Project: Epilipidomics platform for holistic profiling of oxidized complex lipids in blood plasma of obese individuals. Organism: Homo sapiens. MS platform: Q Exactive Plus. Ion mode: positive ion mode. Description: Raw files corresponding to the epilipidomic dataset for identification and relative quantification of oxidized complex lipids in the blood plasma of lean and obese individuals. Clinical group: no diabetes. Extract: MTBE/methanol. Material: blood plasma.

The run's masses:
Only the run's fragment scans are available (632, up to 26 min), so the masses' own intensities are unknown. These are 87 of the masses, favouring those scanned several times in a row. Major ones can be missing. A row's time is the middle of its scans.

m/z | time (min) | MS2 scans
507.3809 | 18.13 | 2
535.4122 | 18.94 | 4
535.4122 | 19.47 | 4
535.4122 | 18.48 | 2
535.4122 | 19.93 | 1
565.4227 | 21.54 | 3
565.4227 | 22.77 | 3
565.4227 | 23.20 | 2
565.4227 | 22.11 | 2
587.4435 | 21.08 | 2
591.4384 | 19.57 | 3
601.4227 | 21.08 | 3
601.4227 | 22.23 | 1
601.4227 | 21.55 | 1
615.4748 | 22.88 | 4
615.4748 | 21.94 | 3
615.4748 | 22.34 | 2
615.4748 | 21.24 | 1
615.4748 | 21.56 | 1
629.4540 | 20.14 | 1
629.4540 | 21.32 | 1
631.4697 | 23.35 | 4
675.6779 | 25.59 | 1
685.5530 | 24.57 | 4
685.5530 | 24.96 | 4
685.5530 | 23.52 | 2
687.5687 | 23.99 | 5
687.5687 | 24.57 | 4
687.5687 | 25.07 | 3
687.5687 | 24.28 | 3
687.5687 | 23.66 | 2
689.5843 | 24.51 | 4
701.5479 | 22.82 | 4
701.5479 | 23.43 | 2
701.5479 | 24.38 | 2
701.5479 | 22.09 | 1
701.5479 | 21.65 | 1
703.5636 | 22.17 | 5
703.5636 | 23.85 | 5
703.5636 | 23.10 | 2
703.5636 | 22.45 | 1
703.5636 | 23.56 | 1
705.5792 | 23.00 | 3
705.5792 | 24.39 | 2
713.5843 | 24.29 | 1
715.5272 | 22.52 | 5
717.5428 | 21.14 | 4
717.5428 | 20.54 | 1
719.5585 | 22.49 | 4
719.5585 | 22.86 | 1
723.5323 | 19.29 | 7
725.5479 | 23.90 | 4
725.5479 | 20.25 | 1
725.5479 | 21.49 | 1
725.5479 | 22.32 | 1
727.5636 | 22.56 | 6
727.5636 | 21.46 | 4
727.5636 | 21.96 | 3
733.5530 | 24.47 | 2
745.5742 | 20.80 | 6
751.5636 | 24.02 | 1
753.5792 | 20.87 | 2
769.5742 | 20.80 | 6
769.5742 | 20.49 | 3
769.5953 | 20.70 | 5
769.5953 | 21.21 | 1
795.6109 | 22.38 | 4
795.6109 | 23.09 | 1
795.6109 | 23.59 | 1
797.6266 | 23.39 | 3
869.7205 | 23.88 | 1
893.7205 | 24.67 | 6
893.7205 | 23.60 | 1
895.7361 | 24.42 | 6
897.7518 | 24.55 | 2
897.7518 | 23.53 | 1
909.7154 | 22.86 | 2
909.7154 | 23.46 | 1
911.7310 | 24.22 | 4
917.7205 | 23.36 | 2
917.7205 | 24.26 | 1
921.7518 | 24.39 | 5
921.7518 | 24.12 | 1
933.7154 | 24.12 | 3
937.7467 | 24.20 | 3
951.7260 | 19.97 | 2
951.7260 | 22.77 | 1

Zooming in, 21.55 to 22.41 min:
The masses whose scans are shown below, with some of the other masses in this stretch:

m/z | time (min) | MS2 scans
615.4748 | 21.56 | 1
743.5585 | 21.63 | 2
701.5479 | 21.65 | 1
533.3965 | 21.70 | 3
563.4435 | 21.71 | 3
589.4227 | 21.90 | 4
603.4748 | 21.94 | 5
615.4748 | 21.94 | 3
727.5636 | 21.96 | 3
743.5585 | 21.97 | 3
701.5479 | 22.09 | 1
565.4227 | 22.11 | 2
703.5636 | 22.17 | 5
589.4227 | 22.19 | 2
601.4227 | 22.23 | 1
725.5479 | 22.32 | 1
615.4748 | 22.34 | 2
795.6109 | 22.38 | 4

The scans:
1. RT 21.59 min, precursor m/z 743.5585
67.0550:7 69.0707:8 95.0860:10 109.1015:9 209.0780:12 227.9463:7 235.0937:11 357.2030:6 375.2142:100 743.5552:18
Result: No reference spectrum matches. Formula: undetermined. By mass alone: 109.1015 C8H13+, 95.0860 C7H11+.

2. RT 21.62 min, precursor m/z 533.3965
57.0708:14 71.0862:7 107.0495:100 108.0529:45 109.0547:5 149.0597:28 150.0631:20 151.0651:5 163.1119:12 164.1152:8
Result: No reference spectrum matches. Formula: undetermined. By mass alone: 107.0495 C7H7O+, 71.0862 C5H11+.

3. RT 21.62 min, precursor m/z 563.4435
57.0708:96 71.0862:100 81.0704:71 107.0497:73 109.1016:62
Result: C36H60NaO3+; most likely C36H60O3 as [M+Na]+. No structure assigned. Likely class: Steroids and steroid derivatives. A better scan would help confirm this.
Structure candidates for C36H60O3 [M+Na]+, most likely first:
  12% CC(=O)CCCCCCC(=O)OC1CCC2(C)C(=CCC3C2CCC2(C)C(C(C)CCCC(C)C)CCC32)C1
  11% CC(C)CCCC(C)C1CCC2C3CC=C4CC(OC(=O)CCCCCCCC=O)CCC4(C)C3CCC12C
  77% none of these

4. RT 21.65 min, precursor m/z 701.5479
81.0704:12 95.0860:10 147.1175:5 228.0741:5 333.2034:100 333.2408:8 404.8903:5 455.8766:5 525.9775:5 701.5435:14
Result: Ion formula probably C45H74NaO4+.

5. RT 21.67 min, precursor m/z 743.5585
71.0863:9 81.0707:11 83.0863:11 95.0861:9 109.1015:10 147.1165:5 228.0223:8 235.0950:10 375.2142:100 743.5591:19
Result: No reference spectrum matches. Formula: undetermined. By mass alone: 109.1015 C8H13+, 95.0861 C7H11+, 83.0863 C6H11+, 81.0707 C6H9+.

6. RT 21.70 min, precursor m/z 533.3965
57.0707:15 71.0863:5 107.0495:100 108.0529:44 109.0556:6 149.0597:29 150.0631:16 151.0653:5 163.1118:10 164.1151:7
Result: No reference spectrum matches. Formula: undetermined. By mass alone: 107.0495 C7H7O+, 71.0863 C5H11+.

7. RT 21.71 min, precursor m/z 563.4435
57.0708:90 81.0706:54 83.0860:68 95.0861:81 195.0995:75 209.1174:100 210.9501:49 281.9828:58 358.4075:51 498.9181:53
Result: C36H60NaO3+; most likely C36H60O3 as [M+Na]+. No structure assigned. Likely class: Steroids and steroid derivatives. A better scan would help confirm this.
Structure candidates for C36H60O3 [M+Na]+, most likely first:
  12% CC(=O)CCCCCCC(=O)OC1CCC2(C)C(=CCC3C2CCC2(C)C(C(C)CCCC(C)C)CCC32)C1
  11% CC(C)CCCC(C)C1CCC2C3CC=C4CC(OC(=O)CCCCCCCC=O)CCC4(C)C3CCC12C
  77% none of these

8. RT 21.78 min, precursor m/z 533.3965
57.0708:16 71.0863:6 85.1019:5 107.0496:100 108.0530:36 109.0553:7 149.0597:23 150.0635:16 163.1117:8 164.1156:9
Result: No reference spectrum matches. Formula: undetermined. By mass alone: 107.0496 C7H7O+, 71.0863 C5H11+.

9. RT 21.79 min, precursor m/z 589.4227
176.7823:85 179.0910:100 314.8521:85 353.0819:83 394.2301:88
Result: Ion formula probably C32H62O7P+. A better scan would help confirm this.

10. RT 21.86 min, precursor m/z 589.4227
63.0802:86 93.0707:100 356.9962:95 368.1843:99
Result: Ion formula probably C32H62O7P+. A better scan would help confirm this.

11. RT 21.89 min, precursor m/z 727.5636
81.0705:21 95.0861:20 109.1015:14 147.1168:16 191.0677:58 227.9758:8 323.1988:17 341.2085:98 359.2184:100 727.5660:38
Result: Ion formula probably C47H76NaO4+.

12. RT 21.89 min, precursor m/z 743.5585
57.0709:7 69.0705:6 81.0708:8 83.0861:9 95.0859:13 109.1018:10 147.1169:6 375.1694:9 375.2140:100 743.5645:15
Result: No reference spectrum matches. Formula: undetermined. By mass alone: 109.1018 C8H13+, 95.0859 C7H11+, 83.0861 C6H11+, 69.0705 C5H9+.

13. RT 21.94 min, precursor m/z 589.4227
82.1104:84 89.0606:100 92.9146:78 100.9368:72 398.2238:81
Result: Ion formula probably C32H62O7P+. A better scan would help confirm this.

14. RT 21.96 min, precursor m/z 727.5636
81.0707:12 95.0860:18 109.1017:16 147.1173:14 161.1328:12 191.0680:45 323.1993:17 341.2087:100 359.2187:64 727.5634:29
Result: Ion formula probably C47H76NaO4+.

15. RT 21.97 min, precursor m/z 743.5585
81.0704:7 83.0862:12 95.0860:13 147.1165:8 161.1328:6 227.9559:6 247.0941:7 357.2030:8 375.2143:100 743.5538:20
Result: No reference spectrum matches. Formula: undetermined. By mass alone: 161.1328 C12H17+, 95.0860 C7H11+, 83.0862 C6H11+, 81.0704 C6H9+.

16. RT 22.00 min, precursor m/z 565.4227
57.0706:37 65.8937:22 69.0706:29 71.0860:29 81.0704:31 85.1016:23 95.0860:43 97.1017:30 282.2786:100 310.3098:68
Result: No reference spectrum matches. Formula: undetermined. By mass alone: 97.1017 C7H13+, 95.0860 C7H11+, 81.0704 C6H9+, 71.0860 C5H11+, 69.0706 C5H9+.

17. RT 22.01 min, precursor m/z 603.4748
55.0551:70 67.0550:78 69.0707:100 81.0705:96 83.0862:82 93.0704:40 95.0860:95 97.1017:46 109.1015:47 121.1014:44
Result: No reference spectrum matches. Formula: undetermined. By mass alone: 109.1015 C8H13+, 97.1017 C7H13+, 95.0860 C7H11+, 83.0862 C6H11+, 81.0705 C6H9+.

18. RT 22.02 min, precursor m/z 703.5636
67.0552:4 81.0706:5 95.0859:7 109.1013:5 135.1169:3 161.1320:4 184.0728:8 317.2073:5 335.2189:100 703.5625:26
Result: Ion formula probably C45H76NaO4+.

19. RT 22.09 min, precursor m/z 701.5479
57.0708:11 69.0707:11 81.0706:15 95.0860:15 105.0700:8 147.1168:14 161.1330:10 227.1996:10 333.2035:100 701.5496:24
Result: Ion formula probably C45H74NaO4+.

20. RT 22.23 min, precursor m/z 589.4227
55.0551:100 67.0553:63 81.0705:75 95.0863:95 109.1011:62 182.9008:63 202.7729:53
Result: Likely the lipid PA 29:0 (C32H63O8P, [M+H-H2O]+). A better scan would help confirm this.

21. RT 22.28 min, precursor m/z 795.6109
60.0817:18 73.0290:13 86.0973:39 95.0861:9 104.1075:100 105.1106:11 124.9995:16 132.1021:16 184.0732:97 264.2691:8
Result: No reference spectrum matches. Formula: undetermined. By mass alone: 132.1021 C6H14NO2+, 104.1075 C5H14NO+, 95.0861 C7H11+, 73.0290 C3H5O2+.

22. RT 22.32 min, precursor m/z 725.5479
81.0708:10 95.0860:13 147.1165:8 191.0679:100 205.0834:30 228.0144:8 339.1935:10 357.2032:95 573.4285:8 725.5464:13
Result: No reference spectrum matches. Formula: undetermined. By mass alone: 95.0860 C7H11+.

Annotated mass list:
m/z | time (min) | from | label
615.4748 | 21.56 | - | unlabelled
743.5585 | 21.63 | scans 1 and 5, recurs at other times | unlabelled (perhaps background, or a peak's tail)
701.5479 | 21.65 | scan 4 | tentatively C45H74NaO4+
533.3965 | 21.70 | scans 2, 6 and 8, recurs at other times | unlabelled (perhaps background, or a peak's tail)
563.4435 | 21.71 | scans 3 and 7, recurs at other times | probably C36H60O3 [M+Na]+ (perhaps background, or a peak's tail)
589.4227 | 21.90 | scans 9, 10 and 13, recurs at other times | tentatively C32H62O7P+ (perhaps background, or a peak's tail)
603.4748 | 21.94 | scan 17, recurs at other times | unlabelled (perhaps background, or a peak's tail)
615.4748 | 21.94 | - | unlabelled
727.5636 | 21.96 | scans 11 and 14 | tentatively C47H76NaO4+
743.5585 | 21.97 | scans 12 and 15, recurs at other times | unlabelled (perhaps background, or a peak's tail)
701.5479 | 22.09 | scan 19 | tentatively C45H74NaO4+
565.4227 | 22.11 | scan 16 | unlabelled
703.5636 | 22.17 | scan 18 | tentatively C45H76NaO4+
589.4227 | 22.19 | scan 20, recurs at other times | likely PA 29:0, C32H63O8P [M+H-H2O]+ (perhaps background, or a peak's tail)
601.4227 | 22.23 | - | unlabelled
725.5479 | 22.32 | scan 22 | unlabelled
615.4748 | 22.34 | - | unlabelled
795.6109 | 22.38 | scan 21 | unlabelled